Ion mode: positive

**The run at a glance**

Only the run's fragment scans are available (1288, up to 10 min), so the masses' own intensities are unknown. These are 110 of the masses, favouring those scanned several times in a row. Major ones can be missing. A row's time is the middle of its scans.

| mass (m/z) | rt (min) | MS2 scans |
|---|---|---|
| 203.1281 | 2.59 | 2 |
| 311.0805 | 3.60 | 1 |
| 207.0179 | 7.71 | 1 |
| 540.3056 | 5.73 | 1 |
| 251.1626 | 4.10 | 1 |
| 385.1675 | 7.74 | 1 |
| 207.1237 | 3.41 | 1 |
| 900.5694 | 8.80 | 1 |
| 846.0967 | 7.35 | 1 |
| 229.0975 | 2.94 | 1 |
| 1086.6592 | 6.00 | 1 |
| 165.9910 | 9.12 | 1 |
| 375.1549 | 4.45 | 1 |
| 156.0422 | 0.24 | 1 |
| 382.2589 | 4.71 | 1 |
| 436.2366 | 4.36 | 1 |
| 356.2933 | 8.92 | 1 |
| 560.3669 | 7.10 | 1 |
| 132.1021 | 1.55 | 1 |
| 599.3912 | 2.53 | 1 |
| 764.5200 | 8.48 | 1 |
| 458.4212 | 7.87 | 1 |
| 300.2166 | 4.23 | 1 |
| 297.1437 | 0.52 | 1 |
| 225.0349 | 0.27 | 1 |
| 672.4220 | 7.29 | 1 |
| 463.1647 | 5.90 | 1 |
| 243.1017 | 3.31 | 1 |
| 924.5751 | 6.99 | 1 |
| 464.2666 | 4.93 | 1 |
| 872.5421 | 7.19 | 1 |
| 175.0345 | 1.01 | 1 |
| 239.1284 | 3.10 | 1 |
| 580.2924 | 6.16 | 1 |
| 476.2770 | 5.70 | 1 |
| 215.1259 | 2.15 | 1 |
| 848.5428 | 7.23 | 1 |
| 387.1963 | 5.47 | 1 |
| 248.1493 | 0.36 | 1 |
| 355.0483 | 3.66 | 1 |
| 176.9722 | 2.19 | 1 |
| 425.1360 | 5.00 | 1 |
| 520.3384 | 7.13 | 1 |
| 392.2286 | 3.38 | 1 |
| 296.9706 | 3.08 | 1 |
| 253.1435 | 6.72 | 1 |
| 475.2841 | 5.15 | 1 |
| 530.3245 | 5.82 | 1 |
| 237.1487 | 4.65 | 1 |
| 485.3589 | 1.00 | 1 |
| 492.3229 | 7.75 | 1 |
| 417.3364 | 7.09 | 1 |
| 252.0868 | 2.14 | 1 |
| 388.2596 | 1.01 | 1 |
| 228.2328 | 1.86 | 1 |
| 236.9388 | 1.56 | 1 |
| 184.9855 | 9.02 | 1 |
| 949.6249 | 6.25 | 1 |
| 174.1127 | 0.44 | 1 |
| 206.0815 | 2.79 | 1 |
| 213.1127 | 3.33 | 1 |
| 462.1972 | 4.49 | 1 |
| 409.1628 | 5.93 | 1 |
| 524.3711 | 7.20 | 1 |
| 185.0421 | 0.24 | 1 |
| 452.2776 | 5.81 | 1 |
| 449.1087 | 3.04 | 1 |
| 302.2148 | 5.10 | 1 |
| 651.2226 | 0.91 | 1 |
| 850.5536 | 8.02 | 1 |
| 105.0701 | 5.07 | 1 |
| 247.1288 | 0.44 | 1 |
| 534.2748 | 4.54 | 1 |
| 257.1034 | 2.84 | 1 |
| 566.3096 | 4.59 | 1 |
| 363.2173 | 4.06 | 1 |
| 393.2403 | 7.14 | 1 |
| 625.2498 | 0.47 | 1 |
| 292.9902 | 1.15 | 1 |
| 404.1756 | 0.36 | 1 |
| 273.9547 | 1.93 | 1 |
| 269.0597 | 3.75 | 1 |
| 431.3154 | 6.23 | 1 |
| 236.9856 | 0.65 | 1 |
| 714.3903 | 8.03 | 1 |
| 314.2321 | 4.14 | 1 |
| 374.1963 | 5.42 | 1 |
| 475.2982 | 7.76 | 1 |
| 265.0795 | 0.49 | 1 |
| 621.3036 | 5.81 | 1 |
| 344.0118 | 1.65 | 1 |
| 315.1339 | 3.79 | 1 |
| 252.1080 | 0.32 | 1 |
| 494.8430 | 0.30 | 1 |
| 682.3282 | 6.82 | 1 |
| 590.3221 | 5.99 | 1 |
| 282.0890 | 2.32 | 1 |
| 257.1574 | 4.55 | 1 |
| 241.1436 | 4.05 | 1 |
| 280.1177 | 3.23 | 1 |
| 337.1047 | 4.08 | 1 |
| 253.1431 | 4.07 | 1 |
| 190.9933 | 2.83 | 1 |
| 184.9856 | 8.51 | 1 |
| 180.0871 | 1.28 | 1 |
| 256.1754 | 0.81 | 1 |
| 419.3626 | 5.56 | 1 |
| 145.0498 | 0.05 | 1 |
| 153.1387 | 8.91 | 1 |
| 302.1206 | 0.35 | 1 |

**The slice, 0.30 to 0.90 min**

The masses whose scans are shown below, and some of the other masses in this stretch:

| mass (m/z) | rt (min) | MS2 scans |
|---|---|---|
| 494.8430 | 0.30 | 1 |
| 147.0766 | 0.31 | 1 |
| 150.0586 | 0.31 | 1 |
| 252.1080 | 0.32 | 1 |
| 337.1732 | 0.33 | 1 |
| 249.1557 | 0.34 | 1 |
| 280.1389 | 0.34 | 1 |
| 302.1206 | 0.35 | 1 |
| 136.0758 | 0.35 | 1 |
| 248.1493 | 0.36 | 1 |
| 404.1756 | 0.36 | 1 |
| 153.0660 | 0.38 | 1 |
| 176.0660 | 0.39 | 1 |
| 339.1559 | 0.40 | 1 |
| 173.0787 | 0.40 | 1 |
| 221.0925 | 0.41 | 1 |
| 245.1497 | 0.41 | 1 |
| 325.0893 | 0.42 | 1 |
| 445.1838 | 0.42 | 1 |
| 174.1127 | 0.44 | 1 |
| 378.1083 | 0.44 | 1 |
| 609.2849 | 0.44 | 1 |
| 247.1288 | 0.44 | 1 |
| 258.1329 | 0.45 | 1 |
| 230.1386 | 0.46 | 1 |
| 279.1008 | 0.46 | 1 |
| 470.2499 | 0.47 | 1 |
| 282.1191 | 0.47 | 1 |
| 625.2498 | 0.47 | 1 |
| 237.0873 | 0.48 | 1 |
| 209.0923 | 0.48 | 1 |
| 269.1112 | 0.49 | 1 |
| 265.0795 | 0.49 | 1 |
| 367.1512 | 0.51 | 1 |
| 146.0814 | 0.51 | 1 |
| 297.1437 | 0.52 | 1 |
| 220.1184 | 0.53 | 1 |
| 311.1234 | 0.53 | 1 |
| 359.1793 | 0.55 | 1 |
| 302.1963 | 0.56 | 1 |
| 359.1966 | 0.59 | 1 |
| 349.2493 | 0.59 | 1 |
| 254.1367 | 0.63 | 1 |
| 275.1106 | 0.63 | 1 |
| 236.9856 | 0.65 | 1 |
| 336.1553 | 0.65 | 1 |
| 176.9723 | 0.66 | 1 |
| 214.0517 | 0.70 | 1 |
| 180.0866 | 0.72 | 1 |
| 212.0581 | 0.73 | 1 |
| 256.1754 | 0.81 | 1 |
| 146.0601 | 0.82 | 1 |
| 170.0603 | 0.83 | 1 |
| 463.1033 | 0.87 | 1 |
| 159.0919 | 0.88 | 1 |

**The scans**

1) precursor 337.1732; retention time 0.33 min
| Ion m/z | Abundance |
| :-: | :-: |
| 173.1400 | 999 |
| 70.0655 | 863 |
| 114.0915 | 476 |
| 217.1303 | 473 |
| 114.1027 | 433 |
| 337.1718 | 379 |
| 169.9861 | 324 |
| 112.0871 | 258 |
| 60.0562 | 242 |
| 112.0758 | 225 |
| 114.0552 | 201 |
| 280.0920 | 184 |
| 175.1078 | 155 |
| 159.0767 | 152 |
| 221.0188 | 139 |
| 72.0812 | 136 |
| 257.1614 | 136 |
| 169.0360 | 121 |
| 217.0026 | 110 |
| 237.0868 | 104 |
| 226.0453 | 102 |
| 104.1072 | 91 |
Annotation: Best ion formula, uncertain: C12H25N4O7+.
Annotated peaks:
- 337.1718 = C12H25N4O7+ precursor
- 257.1614 = C11H21N4O3+ loss of CH4O4
- 237.0868 = C11H13N2O4+
- 217.1303 = C8H17N4O3+
- 175.1078 = C7H15N2O3+
- 173.1400 = C7H17N4O+
- 169.0360 = C5H5N4O3+
- 159.0767 = C6H11N2O3+
- 114.1027 = C5H12N3+
- 114.0915 = C6H12NO+
- 114.0552 = C5H8NO2+
- 112.0871 = C5H10N3+
- 112.0758 = C6H10NO+
- 104.1072 = C5H14NO+
- 72.0812 = C4H10N+
- 70.0655 = C4H8N+

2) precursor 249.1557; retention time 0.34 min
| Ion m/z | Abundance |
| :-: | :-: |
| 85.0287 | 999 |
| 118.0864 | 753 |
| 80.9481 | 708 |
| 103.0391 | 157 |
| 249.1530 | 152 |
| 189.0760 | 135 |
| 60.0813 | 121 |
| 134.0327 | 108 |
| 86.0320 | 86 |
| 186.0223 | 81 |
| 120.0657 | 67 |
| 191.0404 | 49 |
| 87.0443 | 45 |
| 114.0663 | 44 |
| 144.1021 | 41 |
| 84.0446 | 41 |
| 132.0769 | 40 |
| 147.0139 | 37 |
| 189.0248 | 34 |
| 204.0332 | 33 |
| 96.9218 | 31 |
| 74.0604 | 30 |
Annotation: Composition C9H21N4O4+; not identified further. This ion alone may not settle the call.
Annotated peaks:
- 144.1021 = C7H14NO2+
- 120.0657 = C4H10NO3+
- 118.0864 = C5H12NO2+
- 114.0663 = C4H8N3O+
- 103.0391 = C4H7O3+
- 87.0443 = C4H7O2+
- 85.0287 = C4H5O2+
- 84.0446 = C4H6NO+
- 60.0813 = C3H10N+

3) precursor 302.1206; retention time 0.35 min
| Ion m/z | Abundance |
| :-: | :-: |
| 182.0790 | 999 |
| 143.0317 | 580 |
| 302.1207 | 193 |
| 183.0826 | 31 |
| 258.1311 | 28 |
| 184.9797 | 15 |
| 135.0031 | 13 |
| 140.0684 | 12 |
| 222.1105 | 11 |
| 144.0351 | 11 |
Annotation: Likely CC(C)C(NC(C=O)C(O)C(O)C(O)CO)C(=O)O (C11H21NO7, [M+Na]+). A better scan would help confirm this.
Annotated peaks:
- 302.1207 = C11H21NNaO7+ precursor
- 182.0790 = C7H13NNaO3+
- 143.0317 = C4H8NaO4+
Ranked candidates for C11H21NO7 [M+Na]+:
- CC(C)C(NC(C=O)C(O)C(O)C(O)CO)C(=O)O: 75%
- none of these: 25%

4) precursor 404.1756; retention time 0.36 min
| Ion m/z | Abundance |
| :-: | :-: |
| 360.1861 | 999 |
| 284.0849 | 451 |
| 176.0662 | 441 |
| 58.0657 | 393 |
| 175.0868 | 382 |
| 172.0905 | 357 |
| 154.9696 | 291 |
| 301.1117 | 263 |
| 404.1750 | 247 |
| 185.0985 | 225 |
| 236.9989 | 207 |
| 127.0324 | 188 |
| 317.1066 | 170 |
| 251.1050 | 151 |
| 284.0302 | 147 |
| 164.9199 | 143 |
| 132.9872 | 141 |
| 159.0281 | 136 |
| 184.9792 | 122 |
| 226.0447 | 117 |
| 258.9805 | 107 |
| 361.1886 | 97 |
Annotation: Neutral losses: CO2 to 360.1861. Low-mass fragments fit 58.0657 C3H8N+. No formula scored well. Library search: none.

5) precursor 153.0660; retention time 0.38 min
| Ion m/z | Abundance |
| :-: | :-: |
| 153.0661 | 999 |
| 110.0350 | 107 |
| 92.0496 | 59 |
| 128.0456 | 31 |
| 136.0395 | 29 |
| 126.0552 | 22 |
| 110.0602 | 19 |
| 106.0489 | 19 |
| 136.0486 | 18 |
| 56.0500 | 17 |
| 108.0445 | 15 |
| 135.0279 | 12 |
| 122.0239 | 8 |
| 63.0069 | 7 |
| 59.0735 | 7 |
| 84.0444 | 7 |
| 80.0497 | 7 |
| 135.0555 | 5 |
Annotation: Composition C7H9N2O2+; not identified further.

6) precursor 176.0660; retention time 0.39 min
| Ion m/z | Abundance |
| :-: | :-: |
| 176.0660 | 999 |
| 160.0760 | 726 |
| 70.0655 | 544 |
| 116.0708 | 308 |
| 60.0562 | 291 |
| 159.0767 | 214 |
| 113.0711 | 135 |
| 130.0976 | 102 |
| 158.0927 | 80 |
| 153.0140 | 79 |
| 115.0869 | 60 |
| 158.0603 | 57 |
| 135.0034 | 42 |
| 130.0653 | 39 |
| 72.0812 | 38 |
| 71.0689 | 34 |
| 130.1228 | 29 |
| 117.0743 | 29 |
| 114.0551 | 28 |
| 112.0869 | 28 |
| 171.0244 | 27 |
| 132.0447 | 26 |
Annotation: Low-mass fragments fit 113.0711 C5H9N2O+. No formula scored well. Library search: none.

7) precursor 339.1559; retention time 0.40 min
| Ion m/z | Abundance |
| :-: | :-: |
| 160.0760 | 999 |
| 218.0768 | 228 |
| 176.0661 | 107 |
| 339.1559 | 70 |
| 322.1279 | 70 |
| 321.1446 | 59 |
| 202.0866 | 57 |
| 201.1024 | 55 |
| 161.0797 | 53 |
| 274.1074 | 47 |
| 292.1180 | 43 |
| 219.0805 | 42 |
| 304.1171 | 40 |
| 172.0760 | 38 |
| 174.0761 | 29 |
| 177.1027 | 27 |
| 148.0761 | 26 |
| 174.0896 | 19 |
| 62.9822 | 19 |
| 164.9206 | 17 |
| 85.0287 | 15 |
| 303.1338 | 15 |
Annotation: C16H23N2O6+; most likely C16H22N2O6 as [M+H]+. No structure assigned.
Annotated peaks:
- 339.1559 = C16H23N2O6+ precursor
- 322.1279 = C16H20NO6+ loss of NH3
- 321.1446 = C16H21N2O5+ loss of H2O
- 304.1171 = C16H18NO5+ loss of H2O + NH3
- 292.1180 = C15H18NO5+ loss of CH5NO
- 274.1074 = C15H16NO4+
- 202.0866 = C12H12NO2+
- 201.1024 = C12H13N2O+
- 160.0760 = C10H10NO+
Ranked candidates for C16H22N2O6 [M+H]+:
- Oc1ccc2[nH]cc(CCNCC3(O)OCC(O)C(O)C3O)c2c1: 11%
- OCC1OC(O)C(NCCc2c[nH]c3ccc(O)cc23)C(O)C1O (in silico): 4%
- OCC1OC(NCCc2c[nH]c3ccc(O)cc23)C(O)C(O)C1O (in silico): 4%
- none of these: 81%

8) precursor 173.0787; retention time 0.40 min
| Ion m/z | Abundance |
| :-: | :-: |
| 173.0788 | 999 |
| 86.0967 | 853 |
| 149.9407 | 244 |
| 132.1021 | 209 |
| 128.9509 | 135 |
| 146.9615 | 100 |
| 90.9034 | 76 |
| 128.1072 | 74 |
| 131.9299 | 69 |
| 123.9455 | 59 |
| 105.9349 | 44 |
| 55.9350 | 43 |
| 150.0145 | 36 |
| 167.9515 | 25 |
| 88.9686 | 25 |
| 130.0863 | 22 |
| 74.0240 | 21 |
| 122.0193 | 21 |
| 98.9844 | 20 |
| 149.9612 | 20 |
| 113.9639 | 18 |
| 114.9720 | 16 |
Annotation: Reads as inorganic or metal-containing ion. A better scan would help confirm this.

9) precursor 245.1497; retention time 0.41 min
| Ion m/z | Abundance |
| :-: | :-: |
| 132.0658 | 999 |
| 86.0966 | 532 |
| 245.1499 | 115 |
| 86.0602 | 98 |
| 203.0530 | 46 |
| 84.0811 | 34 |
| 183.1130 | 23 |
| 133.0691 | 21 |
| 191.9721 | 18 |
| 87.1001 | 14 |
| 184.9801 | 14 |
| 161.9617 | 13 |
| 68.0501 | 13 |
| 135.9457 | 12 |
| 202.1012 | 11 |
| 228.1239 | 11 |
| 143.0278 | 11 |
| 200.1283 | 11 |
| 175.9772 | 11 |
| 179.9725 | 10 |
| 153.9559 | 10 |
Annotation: [M+H]+ of C11H20N2O4; probably CC(C)CC(N)C(=O)N1CC(O)CC1C(=O)O or a near isomer. Class: Carboxylic acids and derivatives.
Annotated peaks:
- 245.1499 = C11H21N2O4+ precursor
- 132.0658 = C5H10NO3+
- 86.0966 = C5H12N+
- 86.0602 = C4H8NO+

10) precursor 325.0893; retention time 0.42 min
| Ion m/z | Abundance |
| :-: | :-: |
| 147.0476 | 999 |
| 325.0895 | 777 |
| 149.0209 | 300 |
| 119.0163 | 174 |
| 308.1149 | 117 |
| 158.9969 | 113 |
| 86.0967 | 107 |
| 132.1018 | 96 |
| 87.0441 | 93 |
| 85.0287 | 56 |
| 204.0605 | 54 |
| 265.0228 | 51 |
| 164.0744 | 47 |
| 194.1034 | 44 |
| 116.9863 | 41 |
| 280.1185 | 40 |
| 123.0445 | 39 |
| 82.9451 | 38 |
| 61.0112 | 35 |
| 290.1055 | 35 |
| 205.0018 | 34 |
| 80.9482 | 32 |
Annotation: Low-mass fragments fit 87.0441 C4H7O2+, 86.0967 C5H12N+, 85.0287 C4H5O2+. No formula scored well. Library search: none.

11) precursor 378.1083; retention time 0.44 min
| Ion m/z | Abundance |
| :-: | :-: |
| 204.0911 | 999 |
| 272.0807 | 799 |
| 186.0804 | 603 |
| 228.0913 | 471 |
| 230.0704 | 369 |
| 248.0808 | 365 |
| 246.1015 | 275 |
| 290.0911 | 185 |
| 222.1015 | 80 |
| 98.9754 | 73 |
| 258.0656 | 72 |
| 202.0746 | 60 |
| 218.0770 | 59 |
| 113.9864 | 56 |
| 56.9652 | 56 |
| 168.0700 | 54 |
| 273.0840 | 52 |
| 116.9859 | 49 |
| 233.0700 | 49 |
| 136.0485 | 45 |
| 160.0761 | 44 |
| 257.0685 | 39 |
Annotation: Candidate ion formulas, none certain: C11H26NO9P2+, score 0.57. Under C11H26NO9P2+: assigned product ions: 290.0911 C8H22NO6P2+, 272.0807 C8H20NO5P2+, 258.0656 C7H18NO5P2+, 248.0808 C6H20NO5P2+, 246.1015 C7H22NO4P2+, 233.0700 C6H19O5P2+, 230.0704 C6H18NO4P2+, 228.0913 C7H20NO3P2+, 204.0911 C5H20NO3P2+, 160.0761 C10H10NO+, 116.9859 H7O3P2+. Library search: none.

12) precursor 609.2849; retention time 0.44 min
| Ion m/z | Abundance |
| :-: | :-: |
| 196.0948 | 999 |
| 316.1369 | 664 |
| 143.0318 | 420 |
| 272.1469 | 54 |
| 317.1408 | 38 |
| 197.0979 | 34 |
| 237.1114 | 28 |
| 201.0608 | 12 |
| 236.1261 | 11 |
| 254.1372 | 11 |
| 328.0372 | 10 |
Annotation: Best ion formula, uncertain: C24H46N2NaO14+. Class: Carboxylic acids and derivatives.
Annotated peaks:
- 316.1369 = C12H23NNaO7+
- 272.1469 = C11H23NNaO5+
- 196.0948 = C8H15NNaO3+
- 143.0318 = C4H8NaO4+

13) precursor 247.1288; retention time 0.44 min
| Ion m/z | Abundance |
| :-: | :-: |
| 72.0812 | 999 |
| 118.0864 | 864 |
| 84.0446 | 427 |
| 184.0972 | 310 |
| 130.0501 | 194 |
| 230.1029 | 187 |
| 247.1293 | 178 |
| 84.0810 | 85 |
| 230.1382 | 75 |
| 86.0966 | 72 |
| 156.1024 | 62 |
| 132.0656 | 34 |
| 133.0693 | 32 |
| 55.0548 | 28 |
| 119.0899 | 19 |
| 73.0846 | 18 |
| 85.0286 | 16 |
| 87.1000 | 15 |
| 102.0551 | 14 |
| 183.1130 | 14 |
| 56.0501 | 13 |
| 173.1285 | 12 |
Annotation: Likely gamma-glutamylvaline, CC(C)C(NC(=O)CCC(N)C(=O)O)C(=O)O (C10H18N2O5, [M+H]+). Class: Carboxylic acids and derivatives.
Annotated peaks:
- 247.1293 = C10H19N2O5+ precursor
- 230.1029 = C10H16NO5+ loss of NH3
- 184.0972 = C9H14NO3+ loss of CH5NO2
- 156.1024 = C8H14NO2+ loss of C2H5NO3
- 130.0501 = C5H8NO3+
- 118.0864 = C5H12NO2+
- 86.0966 = C5H12N+
- 84.0810 = C5H10N+
- 84.0446 = C4H6NO+
- 72.0812 = C4H10N+ valine immonium
Ranked candidates for C10H18N2O5 [M+H]+:
- gamma-glutamylvaline, CC(C)C(NC(=O)CCC(N)C(=O)O)C(=O)O: 70%
- 2-amino-5-[[(1S)-1-carboxybutyl]amino]-5-oxopentanoic acid, CCCC(NC(=O)CCC(N)C(=O)O)C(=O)O: 4%
- none of these: 26%

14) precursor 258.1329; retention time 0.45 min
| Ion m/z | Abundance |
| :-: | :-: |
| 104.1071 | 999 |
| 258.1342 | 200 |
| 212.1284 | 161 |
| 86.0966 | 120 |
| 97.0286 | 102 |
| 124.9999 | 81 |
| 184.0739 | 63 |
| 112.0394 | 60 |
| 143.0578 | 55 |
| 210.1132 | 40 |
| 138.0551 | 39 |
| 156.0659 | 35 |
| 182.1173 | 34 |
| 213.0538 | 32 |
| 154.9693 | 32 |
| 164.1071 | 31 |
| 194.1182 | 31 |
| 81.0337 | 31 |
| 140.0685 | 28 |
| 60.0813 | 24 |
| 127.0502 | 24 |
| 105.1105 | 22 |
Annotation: Neutral losses: CH2O2 to 212.1284. Candidate ion formulas, none certain: C12H20NO5+, score 0.78. Top candidate: [M+H]+ of C12H19NO5. Under C12H20NO5+: fragment formulas: 212.1284 C11H18NO3+, 112.0394 C5H6NO2+, 104.1071 C5H14NO+, 97.0286 C5H5O2+, 86.0966 C5H12N+. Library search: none.

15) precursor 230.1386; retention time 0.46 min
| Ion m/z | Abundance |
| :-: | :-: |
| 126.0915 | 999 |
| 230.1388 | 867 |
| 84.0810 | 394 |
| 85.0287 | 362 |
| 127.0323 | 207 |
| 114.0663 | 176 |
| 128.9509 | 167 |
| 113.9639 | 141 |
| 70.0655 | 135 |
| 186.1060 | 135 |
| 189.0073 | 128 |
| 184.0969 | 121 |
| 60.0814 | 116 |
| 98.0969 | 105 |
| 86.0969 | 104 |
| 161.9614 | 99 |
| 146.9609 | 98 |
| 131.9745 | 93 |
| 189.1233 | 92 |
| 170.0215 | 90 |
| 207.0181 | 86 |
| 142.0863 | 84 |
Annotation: Best ion formula, uncertain: C11H20NO4+.
Annotated peaks:
- 230.1388 = C11H20NO4+ precursor
- 184.0969 = C9H14NO3+ loss of C2H6O
- 142.0863 = C7H12NO2+ loss of C4H8O2
- 126.0915 = C7H12NO+
- 98.0969 = C6H12N+
- 86.0969 = C5H12N+
- 85.0287 = C4H5O2+
- 84.0810 = C5H10N+
- 70.0655 = C4H8N+
- 60.0814 = C3H10N+

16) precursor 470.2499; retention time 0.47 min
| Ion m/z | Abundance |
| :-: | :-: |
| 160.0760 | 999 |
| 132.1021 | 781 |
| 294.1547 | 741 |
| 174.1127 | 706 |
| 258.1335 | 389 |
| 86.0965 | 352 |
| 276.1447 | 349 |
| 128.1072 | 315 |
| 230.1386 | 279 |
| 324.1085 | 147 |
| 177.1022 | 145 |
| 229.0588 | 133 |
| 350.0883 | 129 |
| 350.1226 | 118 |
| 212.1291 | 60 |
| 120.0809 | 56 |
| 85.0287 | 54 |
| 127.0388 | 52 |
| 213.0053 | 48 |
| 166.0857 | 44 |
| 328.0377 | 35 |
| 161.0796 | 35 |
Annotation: Low-mass fragments fit 132.1021 C6H14NO2+, 128.1072 C7H14NO+, 120.0809 C8H10N+, 86.0965 C5H12N+, 85.0287 C4H5O2+. Candidate ion formulas, none certain: C22H36N3O8+, score 0.23. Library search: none.

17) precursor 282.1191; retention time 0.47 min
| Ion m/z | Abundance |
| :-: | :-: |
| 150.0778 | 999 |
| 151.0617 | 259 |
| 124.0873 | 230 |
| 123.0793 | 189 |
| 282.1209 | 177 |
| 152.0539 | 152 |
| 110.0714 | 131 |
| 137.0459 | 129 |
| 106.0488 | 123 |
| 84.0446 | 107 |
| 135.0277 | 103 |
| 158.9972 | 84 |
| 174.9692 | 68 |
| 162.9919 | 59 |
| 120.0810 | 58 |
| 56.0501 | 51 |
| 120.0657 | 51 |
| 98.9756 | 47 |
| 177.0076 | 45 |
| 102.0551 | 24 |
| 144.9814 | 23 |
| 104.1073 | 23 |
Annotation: Best ion formula, uncertain: C11H16N5O4+.
Annotated peaks:
- 282.1209 = C11H16N5O4+ precursor
- 151.0617 = C6H7N4O+
- 150.0778 = C6H8N5+
- 137.0459 = C5H5N4O+
- 124.0873 = C6H10N3+
- 123.0793 = C6H9N3+•
- 120.0810 = C8H10N+
- 120.0657 = C4H10NO3+
- 110.0714 = C5H8N3+
- 84.0446 = C4H6NO+
- 56.0501 = C3H6N+

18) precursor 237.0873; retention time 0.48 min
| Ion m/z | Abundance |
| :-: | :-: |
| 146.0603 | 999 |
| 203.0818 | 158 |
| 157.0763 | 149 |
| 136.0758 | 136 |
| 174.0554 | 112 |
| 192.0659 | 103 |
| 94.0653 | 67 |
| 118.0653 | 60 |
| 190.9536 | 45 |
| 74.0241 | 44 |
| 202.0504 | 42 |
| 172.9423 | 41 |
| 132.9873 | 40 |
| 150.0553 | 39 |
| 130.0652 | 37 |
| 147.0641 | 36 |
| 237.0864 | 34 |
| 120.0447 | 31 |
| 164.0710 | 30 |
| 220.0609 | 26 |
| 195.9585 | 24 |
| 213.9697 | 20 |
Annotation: C11H13N2O4+; most likely C11H12N2O4 as [M+H]+. No structure assigned.
Annotated peaks:
- 237.0864 = C11H13N2O4+ precursor
- 202.0504 = C11H8NO3+ loss of H2O + NH3
- 192.0659 = C10H10NO3+ loss of CH3NO
- 174.0554 = C10H8NO2+ loss of CH5NO2
- 157.0763 = C10H9N2+ loss of CH4O4
- 146.0603 = C9H8NO+ loss of C2H5NO3
- 136.0758 = C8H10NO+
- 118.0653 = C8H8N+
- 94.0653 = C6H8N+
- 74.0241 = C2H4NO2+
Ranked candidates for C11H12N2O4 [M+H]+:
- O=C(O)C1CC2(OO)c3ccccc3NC2N1: 22%
- NC(CC12OOC1Nc1ccccc12)C(=O)O: 11%
- Formylkynurenine, NC(CC(=O)c1ccccc1NC=O)C(=O)O: 8%
- O=C(O)C1CC2c3ccccc3N(O)C2(O)N1: 7%
- 2-amino-3-[(3S)-3-hydroperoxyindol-3-yl]propanoic acid, NC(CC1(OO)C=Nc2ccccc21)C(=O)O: 6%
- none of these: 46%

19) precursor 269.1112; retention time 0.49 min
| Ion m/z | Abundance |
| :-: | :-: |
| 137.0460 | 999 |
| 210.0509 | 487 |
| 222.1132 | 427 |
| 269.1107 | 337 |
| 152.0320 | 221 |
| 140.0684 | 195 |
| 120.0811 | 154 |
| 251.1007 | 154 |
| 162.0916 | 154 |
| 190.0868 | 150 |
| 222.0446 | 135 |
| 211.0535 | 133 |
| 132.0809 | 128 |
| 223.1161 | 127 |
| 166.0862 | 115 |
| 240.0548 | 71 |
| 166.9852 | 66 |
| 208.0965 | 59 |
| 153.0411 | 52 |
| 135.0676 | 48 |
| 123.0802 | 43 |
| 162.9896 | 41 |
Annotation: Appears at about the same time as scan 13, and the two masses fit one molecule, C10H18N2O5, as [M+H]+ there and [M+Na]+ here. That would make the ion C10H18N2NaO5+.

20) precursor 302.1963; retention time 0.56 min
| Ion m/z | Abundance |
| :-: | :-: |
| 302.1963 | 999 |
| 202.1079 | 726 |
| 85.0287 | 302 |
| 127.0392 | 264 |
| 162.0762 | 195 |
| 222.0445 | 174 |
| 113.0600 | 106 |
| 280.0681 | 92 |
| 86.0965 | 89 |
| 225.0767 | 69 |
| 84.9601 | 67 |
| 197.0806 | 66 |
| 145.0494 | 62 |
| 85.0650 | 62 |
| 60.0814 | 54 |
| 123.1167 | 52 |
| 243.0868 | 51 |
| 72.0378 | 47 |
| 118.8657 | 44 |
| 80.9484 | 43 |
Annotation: Fragments are those of a acylcarnitine. Mass fits CAR 8:1;O, C15H27NO5, as [M+H]+.
Annotated peaks:
- 302.1963 = C15H28NO5+ precursor
- 202.1079 = C9H16NO4+
- 162.0762 = C6H12NO4+
- 145.0494 = C6H9O4+
- 127.0392 = C6H7O3+
- 123.1167 = C9H15+
- 113.0600 = C6H9O2+
- 86.0965 = C5H12N+
- 85.0650 = C5H9O+
- 85.0287 = C4H5O2+
- 60.0814 = C3H10N+

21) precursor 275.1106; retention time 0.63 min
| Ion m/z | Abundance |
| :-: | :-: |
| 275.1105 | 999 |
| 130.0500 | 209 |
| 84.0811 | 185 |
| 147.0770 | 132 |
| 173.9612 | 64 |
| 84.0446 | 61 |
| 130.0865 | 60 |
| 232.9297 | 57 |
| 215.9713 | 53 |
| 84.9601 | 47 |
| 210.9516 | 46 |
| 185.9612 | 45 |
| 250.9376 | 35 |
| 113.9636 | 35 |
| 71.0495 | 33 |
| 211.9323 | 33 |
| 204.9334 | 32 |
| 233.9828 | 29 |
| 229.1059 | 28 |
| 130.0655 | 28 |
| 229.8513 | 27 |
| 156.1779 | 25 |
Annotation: Best ion formula, uncertain: C11H16N4NaO3+. This ion alone may not settle the call.
Annotated peaks:
- 275.1105 = C11H16N4NaO3+ precursor
- 229.1059 = C10H14N4NaO+ loss of CH2O2
- 147.0770 = C5H11N2O3+
- 130.0865 = C6H12NO2+
- 130.0655 = C9H8N+
- 130.0500 = C5H8NO3+
- 84.0811 = C5H10N+
- 84.0446 = C4H6NO+
- 71.0495 = C4H7O+

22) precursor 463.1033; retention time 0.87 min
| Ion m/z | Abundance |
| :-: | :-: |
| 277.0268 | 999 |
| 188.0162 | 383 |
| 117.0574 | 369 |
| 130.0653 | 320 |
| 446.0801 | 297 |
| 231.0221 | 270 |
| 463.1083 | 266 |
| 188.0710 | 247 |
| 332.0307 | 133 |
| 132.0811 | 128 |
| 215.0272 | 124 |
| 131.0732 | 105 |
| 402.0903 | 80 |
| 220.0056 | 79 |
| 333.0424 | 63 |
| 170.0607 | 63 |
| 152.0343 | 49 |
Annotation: Low-mass fragments fit 132.0811 C9H10N+, 130.0653 C9H8N+. No formula scored well. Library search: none.

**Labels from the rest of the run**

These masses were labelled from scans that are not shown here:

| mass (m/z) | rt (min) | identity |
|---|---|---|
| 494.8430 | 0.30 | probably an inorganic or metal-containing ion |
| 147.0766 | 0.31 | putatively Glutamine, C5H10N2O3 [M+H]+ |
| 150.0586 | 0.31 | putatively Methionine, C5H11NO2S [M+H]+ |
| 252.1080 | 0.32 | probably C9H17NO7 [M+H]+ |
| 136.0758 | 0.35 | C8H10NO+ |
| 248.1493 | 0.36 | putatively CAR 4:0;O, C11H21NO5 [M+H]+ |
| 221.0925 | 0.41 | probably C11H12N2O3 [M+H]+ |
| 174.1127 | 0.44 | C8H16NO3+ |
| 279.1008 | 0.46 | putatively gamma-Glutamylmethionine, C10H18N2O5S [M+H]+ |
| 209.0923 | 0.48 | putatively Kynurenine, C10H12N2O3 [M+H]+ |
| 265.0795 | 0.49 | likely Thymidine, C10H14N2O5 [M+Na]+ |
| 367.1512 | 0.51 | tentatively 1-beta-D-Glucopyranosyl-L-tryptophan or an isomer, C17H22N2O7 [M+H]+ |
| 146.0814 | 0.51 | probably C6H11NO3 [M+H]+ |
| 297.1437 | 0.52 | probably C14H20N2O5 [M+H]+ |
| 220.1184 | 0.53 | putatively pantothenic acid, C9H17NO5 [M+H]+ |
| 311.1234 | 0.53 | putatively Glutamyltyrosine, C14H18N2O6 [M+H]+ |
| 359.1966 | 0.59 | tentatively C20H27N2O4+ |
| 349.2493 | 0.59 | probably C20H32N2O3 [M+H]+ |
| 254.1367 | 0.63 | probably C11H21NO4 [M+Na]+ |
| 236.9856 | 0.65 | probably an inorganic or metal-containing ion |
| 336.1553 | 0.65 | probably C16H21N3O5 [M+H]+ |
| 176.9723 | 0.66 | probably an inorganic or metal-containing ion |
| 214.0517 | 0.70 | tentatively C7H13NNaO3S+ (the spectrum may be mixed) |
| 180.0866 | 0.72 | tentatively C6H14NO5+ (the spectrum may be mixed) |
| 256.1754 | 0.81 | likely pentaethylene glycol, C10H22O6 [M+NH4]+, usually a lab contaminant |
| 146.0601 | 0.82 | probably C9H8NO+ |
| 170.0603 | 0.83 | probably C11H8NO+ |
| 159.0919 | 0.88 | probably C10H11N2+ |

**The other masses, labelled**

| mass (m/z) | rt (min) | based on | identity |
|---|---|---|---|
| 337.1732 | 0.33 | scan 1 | tentatively C12H25N4O7+ |
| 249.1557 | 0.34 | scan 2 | probably C9H21N4O4+ |
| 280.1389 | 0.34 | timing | probably [M+H]+ of the molecule that gives 302.1206 (likely CC(C)C(NC(C=O)C(O)C(O)C(O)CO)C(=O)O) |
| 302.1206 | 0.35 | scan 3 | likely CC(C)C(NC(C=O)C(O)C(O)C(O)CO)C(=O)O, C11H21NO7 [M+Na]+ |
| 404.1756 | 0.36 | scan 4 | not assigned |
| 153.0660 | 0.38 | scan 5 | probably C7H9N2O2+ |
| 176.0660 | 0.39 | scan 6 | not assigned |
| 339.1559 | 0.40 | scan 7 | probably C16H22N2O6 [M+H]+ |
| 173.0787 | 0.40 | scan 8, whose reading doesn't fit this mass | not assigned |
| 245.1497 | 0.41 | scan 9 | likely CC(C)CC(N)C(=O)N1CC(O)CC1C(=O)O or an isomer, C11H20N2O4 [M+H]+ |
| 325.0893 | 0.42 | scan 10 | not assigned |
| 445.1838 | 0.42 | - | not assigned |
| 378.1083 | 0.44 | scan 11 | not assigned |
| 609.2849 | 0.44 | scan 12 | tentatively C24H46N2NaO14+ |
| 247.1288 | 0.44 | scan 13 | likely gamma-glutamylvaline, C10H18N2O5 [M+H]+ |
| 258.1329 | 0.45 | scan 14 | not assigned |
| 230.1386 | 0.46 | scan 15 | tentatively C11H20NO4+ |
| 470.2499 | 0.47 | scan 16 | not assigned |
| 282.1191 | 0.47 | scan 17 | tentatively C11H16N5O4+ |
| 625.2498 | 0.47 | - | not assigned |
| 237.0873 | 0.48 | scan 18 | probably C11H12N2O4 [M+H]+ |
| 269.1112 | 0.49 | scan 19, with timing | probably [M+Na]+ of the molecule that gives 247.1288 (likely gamma-glutamylvaline) |
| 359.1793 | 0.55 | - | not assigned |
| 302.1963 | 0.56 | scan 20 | CAR 8:1;O, C15H27NO5 [M+H]+ |
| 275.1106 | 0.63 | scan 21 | tentatively C11H16N4NaO3+ |
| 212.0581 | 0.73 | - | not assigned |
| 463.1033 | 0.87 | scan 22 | not assigned |

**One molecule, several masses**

- At 0.35 min, 2 masses probably come from one molecule, likely CC(C)C(NC(C=O)C(O)C(O)C(O)CO)C(=O)O (C11H21NO7): 302.1206 [M+Na]+ and 280.1389 [M+H]+.
- At 0.44 min, 2 masses probably come from one molecule, likely gamma-glutamylvaline (C10H18N2O5): 247.1288 [M+H]+ and 269.1112 [M+Na]+.